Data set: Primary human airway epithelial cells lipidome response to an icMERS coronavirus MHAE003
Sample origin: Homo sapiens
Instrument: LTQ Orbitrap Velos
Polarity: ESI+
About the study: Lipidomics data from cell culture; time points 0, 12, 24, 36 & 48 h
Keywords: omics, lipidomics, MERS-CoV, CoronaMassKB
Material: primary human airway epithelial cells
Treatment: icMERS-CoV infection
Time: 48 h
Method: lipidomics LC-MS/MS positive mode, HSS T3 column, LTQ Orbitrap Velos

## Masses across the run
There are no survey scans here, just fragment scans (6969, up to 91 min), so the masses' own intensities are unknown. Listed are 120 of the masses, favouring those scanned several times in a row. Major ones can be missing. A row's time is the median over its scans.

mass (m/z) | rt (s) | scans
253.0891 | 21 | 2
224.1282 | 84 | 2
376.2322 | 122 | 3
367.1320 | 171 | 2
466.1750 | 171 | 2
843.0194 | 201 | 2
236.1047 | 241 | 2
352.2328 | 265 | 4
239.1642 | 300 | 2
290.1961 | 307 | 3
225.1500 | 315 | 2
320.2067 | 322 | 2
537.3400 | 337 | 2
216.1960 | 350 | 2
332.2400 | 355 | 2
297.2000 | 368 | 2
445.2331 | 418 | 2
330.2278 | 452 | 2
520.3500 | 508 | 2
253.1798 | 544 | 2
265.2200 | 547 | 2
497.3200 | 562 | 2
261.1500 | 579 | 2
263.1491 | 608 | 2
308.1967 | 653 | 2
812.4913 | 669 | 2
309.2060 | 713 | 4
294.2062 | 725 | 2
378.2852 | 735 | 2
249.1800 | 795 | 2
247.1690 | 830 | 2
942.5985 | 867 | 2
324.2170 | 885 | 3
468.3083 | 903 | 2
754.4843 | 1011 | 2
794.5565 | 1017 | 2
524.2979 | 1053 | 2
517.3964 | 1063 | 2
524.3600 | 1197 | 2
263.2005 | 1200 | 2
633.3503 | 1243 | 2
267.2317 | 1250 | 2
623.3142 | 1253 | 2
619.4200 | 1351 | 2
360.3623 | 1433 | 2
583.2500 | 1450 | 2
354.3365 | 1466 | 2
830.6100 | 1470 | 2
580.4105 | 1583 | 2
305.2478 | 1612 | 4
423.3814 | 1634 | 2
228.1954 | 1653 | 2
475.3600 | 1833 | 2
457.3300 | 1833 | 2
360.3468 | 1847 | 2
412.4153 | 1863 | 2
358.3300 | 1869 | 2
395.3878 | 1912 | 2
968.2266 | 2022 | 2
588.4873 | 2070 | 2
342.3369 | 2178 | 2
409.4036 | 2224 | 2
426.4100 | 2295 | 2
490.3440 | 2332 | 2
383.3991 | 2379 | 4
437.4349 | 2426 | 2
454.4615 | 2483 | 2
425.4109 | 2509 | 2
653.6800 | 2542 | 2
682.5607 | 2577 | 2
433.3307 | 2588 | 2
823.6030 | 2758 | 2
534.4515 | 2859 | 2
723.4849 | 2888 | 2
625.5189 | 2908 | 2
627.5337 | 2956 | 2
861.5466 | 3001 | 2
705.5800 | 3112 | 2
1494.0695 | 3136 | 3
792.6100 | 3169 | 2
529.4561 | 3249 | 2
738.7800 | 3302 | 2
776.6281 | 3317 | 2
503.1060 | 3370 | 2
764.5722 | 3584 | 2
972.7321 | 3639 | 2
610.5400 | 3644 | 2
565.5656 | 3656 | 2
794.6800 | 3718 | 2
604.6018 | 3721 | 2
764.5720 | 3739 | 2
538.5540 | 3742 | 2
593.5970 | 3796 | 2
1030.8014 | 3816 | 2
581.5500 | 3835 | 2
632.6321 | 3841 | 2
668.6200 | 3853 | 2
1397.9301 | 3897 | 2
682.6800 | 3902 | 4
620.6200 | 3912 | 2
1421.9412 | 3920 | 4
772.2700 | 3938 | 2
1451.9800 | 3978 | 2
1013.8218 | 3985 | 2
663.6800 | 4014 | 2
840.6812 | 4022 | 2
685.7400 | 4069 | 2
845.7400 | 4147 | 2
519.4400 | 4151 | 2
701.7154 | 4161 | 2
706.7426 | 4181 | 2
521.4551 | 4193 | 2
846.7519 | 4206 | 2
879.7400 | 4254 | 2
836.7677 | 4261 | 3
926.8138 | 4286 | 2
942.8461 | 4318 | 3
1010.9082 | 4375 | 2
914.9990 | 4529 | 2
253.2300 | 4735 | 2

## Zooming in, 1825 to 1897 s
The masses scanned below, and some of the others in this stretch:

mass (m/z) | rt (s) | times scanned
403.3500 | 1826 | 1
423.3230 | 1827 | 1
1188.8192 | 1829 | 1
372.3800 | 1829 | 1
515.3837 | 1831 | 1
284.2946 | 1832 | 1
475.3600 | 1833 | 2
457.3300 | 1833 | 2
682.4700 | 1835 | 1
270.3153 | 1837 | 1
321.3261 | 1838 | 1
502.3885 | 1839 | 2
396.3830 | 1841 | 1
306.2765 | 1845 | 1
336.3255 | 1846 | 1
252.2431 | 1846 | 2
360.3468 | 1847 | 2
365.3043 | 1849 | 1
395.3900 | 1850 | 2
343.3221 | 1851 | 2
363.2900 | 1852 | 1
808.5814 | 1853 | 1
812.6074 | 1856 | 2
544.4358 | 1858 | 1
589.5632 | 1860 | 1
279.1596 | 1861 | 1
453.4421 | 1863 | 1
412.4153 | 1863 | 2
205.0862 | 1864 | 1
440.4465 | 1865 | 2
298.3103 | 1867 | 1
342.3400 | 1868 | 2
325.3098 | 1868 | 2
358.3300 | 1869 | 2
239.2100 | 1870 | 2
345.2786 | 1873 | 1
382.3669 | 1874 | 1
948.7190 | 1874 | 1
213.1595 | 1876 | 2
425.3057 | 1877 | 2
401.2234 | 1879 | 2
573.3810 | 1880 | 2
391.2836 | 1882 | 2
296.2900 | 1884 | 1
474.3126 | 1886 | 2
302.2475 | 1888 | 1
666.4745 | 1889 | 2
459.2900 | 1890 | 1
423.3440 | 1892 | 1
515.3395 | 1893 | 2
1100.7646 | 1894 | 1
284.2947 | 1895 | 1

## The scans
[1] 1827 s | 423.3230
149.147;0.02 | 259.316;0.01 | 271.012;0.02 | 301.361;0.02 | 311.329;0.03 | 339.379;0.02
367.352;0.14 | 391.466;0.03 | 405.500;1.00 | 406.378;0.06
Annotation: Ion formula C27H44NaO2+; adduct and structure open. Another ion of the same compound would help confirm this. Much of the strong signal is not assigned to this ion.

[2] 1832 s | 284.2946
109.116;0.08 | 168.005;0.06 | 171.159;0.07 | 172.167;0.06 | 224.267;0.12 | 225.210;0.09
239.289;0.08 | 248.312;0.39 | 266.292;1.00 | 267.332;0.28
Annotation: Ion formula C18H38NO+; adduct and structure open. Much of the strong signal is not assigned to this ion.

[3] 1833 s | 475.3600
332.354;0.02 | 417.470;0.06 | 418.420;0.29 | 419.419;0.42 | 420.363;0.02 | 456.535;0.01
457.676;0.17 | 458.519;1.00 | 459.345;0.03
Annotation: Ion formula probably C29H48NO4+. The selected precursor is its M+1 isotope peak.

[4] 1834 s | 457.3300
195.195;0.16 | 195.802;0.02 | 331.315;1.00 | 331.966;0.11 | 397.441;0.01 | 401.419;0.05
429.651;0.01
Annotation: Ion formula probably C29H45O4+. A better scan would help confirm this. Much of the strong signal is not assigned to this ion.

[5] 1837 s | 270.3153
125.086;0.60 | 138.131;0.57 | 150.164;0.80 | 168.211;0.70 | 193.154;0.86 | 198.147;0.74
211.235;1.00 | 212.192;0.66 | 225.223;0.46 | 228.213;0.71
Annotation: Ion formula C18H40N+; adduct and structure open. Much of the strong signal is not assigned to this ion.

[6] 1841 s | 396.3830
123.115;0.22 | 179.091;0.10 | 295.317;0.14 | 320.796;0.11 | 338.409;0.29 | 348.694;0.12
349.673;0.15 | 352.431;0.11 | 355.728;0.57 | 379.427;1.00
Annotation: Ion formula probably C25H50NO2+. A better scan would help confirm this. Much of the strong signal is not assigned to this ion.

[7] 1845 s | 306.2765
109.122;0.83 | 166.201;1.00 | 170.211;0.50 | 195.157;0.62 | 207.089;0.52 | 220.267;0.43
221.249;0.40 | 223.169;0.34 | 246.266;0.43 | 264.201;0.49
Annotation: Ion formula probably C18H37NNaO+. Another ion of the same compound would help confirm this. Much of the strong signal is not assigned to this ion.

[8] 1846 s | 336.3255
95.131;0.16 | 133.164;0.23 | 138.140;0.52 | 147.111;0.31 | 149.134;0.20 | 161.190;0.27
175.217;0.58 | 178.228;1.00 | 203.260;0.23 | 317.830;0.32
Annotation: Ion formula probably C22H42NO+. A better scan would help confirm this. Much of the strong signal is not assigned to this ion.

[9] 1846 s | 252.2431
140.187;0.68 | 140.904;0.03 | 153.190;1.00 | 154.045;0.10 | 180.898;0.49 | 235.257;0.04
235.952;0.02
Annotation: Ion formula C15H30N3+; adduct and structure open. A better scan would help confirm this. Much of the strong signal is not assigned to this ion.

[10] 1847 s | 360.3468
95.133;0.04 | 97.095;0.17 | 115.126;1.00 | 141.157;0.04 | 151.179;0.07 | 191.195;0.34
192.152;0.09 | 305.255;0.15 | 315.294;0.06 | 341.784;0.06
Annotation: Ion formula probably C21H46NO3+. Much of the strong signal is not assigned to this ion.

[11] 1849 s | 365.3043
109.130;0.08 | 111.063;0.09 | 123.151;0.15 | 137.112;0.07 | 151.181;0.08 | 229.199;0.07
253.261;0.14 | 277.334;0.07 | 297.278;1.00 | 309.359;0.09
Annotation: Ion formula probably C23H41O3+. (p = 0.76).
Assigned peaks: 297.278 C19H37O2+ (loss of C4H4O)

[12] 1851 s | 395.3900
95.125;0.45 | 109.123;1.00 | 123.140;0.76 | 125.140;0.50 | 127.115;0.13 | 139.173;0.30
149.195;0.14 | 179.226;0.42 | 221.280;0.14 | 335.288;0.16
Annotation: Ion formula C26H51O2+; adduct and structure open. A better scan would help confirm this. Much of the strong signal is not assigned to this ion.

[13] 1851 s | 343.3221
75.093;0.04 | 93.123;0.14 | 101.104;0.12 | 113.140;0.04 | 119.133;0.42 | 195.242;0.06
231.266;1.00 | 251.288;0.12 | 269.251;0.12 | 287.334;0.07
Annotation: Ion formula probably C21H43O3+. A better scan would help confirm this.

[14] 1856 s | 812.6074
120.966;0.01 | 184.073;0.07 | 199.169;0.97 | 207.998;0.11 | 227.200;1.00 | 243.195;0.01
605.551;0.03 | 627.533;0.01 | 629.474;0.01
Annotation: [M+NH4]+ of C42H82O13; probably CCCCCCCCCCCC(=O)OCCOCCOCCOCCOCCOCCOCCOCCOCCOCCOC(=O)CCCCCCCCC or a near isomer. (p = 0.76).
Assigned peaks: 227.200 C14H27O2+; 199.169 C12H23O2+

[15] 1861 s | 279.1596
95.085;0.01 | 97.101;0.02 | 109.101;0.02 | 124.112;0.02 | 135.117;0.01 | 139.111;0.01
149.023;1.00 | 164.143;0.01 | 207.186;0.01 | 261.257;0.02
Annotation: Tentatively Dibutyl phthalate, CCCCOC(=O)c1ccccc1C(=O)OCCCC or a related isomer (C16H22O4, [M+H]+). (p = 0.52).
Assigned peaks: 149.023 C8H5O3+

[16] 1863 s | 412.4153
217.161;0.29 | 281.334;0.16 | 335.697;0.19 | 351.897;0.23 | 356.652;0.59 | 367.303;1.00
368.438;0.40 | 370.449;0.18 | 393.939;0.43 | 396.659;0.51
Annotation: Ion formula probably C26H54NO2+. A better scan would help confirm this. Much of the strong signal is not assigned to this ion.

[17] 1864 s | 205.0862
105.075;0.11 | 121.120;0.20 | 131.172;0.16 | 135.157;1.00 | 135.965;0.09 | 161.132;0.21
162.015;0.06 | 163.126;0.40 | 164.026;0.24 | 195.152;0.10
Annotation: Ion formula probably C12H13O3+. A better scan would help confirm this. Much of the strong signal is not assigned to this ion.

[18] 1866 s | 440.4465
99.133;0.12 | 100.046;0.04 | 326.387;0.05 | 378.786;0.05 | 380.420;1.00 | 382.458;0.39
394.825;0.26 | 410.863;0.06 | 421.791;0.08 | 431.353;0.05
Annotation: Ion formula probably C28H58NO2+. A better scan would help confirm this. Much of the strong signal is not assigned to this ion.

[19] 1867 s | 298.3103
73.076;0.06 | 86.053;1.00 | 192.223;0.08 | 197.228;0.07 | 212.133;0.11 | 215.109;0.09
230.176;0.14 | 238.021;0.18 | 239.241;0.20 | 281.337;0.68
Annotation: Ion formula C19H40NO+; adduct and structure open. Much of the strong signal is not assigned to this ion.

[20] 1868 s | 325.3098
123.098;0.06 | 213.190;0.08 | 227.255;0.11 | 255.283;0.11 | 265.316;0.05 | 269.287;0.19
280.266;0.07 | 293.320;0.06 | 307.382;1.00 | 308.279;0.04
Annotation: Ion formula C21H41O2+; adduct and structure open. A better scan would help confirm this. Much of the strong signal is not assigned to this ion.

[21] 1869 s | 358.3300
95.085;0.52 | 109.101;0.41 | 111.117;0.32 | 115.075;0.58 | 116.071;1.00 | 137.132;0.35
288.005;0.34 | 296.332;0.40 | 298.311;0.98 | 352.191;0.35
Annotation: Ion formula probably C21H44NO3+. (p = 0.61).
Assigned peaks: 298.311 C19H40NO+ (loss of C2H4O2); 296.332 C20H42N+ (loss of CH2O3); 137.132 C10H17+; 116.071 C5H10NO2+; 115.075 C6H11O2+; 111.117 C8H15+; 109.101 C8H13+; 95.085 C7H11+

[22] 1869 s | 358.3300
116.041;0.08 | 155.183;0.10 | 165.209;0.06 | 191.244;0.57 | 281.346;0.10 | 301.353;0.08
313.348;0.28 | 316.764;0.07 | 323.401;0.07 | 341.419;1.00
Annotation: Ion formula probably C21H44NO3+. A better scan would help confirm this. Much of the strong signal is not assigned to this ion.

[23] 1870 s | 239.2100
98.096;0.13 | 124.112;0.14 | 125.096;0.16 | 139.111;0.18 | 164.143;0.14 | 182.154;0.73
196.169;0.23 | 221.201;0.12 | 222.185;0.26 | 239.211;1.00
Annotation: Likely formula C14H26N2O ([M+H]+, ion C14H27N2O+). (p = 0.71).
Assigned peaks: 239.211 C14H27N2O+ precursor; 222.185 C14H24NO+ (loss of NH3); 221.201 C14H25N2+ (loss of H2O); 196.169 C12H22NO+ (loss of C2H5N); 182.154 C11H20NO+ (loss of C3H7N); 164.143 C11H18N+ (loss of C3H9NO); 139.111 C9H15O+; 125.096 C8H13O+; 124.112 C8H14N+; 98.096 C6H12N+

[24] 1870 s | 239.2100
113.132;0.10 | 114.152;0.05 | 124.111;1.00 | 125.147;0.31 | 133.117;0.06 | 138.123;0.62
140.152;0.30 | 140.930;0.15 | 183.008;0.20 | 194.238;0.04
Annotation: Ion formula C14H27N2O+; adduct and structure open. A better scan would help confirm this. Much of the strong signal is not assigned to this ion.

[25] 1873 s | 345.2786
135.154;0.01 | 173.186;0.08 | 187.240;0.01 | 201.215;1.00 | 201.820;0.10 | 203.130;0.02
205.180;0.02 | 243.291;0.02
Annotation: Ion formula C23H37O2+; adduct and structure open. A better scan would help confirm this. Much of the strong signal is not assigned to this ion.

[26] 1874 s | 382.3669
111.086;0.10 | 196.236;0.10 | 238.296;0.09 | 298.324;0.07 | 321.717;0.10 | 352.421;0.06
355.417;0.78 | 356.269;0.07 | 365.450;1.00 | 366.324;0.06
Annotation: Ion formula probably C24H48NO2+. A better scan would help confirm this. Much of the strong signal is not assigned to this ion.

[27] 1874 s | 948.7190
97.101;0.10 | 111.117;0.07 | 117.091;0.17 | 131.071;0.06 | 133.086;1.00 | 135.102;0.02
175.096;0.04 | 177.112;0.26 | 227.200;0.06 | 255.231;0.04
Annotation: Tentatively CCCCCCCCCCCCCCCCCCOCCOCCOCCOCCOCCOCCOCCOCCOCCOCCOCCOCCOCCOCCOCCO or a related isomer (C48H98O16, [M+NH4]+). (p = 0.61).
Assigned peaks: 255.231 C16H31O2+; 227.200 C14H27O2+; 177.112 C8H17O4+; 175.096 C8H15O4+; 133.086 C6H13O3+; 131.071 C6H11O3+; 117.091 C6H13O2+; 111.117 C8H15+; 97.101 C7H13+

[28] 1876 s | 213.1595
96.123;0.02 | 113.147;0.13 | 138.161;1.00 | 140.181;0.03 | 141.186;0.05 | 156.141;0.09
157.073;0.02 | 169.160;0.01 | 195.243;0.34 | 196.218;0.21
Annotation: Ion formula probably C11H21N2O2+. Much of the strong signal is not assigned to this ion.

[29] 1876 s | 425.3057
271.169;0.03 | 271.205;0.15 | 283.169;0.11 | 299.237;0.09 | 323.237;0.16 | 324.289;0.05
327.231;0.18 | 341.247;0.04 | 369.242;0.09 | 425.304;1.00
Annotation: Neutral losses: C4H8 to 369.242. Ranked ion formulas (unconfirmed): C28H41O3+ 0.41. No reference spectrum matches.

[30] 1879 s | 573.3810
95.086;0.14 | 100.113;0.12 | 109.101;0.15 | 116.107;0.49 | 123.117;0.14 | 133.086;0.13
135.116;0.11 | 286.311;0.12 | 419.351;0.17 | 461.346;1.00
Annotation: Fragments with one fitting formula: 135.116 C10H15+, 123.117 C9H15+, 109.101 C8H13+, 100.113 C6H14N+, 95.086 C7H11+. No formula scored well. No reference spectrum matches.

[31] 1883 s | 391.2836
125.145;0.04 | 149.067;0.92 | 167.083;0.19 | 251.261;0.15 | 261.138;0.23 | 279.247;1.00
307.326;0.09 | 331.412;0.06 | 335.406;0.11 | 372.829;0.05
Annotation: Ion formula C24H39O4+; adduct and structure open. A better scan would help confirm this. Much of the strong signal is not assigned to this ion.

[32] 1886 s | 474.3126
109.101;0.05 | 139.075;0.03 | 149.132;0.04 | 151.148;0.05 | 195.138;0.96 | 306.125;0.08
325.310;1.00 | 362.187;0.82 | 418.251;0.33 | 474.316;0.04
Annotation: Neutral losses: C4H8 to 418.251. Fragments with one fitting formula: 151.148 C11H19+, 109.101 C8H13+. Ranked ion formulas (unconfirmed): C28H45NO3P+ 0.24. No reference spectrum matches.

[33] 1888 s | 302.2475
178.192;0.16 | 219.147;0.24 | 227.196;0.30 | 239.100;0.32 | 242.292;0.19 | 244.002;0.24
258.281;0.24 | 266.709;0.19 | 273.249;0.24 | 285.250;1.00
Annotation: Ion formula probably C20H32NO+. Much of the strong signal is not assigned to this ion.

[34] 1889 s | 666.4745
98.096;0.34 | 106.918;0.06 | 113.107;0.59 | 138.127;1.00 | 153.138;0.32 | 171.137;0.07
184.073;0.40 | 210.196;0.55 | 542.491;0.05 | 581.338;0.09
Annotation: Fragments with one fitting formula: 153.138 C9H17N2+, 138.127 C9H16N+, 113.107 C6H13N2+, 98.096 C6H12N+. No formula scored well. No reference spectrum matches.

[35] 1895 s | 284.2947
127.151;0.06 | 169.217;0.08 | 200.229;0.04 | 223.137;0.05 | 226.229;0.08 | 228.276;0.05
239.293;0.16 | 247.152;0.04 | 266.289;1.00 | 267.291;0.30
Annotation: Ion formula C18H38NO+; adduct and structure open. Much of the strong signal is not assigned to this ion.

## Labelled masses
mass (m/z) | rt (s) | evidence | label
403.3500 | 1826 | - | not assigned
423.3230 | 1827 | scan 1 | probably C27H44NaO2+ (the spectrum may be mixed)
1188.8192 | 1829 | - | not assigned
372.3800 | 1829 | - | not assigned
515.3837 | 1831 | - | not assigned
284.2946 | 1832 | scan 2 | probably C18H38NO+ (the spectrum may be mixed)
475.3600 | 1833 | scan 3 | perhaps an isotope peak of C29H48NO4+
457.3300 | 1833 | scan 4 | tentatively C29H45O4+ (the spectrum may be mixed)
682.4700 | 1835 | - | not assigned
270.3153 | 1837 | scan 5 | probably C18H40N+ (the spectrum may be mixed)
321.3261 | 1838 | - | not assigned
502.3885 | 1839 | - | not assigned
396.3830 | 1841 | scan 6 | tentatively C25H50NO2+ (the spectrum may be mixed)
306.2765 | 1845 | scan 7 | tentatively C18H37NNaO+ (the spectrum may be mixed)
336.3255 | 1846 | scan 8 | tentatively C22H42NO+ (the spectrum may be mixed)
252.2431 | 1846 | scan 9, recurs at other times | probably C15H30N3+ (the spectrum may be mixed) (perhaps background, or a peak's tail)
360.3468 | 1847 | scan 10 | tentatively C21H46NO3+ (the spectrum may be mixed)
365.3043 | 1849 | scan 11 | tentatively C23H41O3+
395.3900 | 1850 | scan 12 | probably C26H51O2+ (the spectrum may be mixed)
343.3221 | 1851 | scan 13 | tentatively C21H43O3+
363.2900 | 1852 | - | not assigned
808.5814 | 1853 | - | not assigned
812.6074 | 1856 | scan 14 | likely CCCCCCCCCCCC(=O)OCCOCCOCCOCCOCCOCCOCCOCCOCCOCCOC(=O)CCCCCCCCC or an isomer, C42H82O13 [M+NH4]+, usually a lab contaminant
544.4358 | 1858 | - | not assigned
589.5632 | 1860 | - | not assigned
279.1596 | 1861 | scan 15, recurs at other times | tentatively Dibutyl phthalate or an isomer, C16H22O4 [M+H]+, usually a lab contaminant (perhaps background, or a peak's tail)
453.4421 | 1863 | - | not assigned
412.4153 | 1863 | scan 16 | tentatively C26H54NO2+ (the spectrum may be mixed)
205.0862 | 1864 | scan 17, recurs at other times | tentatively C12H13O3+ (the spectrum may be mixed) (perhaps background, or a peak's tail)
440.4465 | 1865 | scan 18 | tentatively C28H58NO2+ (the spectrum may be mixed)
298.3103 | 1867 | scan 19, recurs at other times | probably C19H40NO+ (the spectrum may be mixed) (perhaps background, or a peak's tail)
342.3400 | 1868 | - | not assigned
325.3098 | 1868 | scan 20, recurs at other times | probably C21H41O2+ (the spectrum may be mixed) (perhaps background, or a peak's tail)
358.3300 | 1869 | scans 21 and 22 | tentatively C21H44NO3+
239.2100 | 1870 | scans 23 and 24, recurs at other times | probably C14H26N2O [M+H]+ (perhaps background, or a peak's tail)
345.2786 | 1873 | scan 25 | probably C23H37O2+ (the spectrum may be mixed)
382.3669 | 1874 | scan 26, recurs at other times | tentatively C24H48NO2+ (the spectrum may be mixed) (perhaps background, or a peak's tail)
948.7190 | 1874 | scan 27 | tentatively CCCCCCCCCCCCCCCCCCOCCOCCOCCOCCOCCOCCOCCOCCOCCOCCOCCOCCOCCOCCOCCO or an isomer, C48H98O16 [M+NH4]+, usually a lab contaminant
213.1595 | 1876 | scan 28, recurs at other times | tentatively C11H21N2O2+ (the spectrum may be mixed) (perhaps background, or a peak's tail)
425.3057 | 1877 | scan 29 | not assigned
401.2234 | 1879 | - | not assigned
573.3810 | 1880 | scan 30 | not assigned
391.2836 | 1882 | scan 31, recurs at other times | probably C24H39O4+ (the spectrum may be mixed) (perhaps background, or a peak's tail)
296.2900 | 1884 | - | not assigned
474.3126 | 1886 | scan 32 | not assigned
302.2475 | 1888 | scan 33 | tentatively C20H32NO+ (the spectrum may be mixed)
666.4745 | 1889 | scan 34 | not assigned
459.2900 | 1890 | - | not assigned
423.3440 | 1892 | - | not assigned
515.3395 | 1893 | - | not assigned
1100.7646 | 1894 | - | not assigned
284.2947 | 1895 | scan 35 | probably C18H38NO+ (the spectrum may be mixed)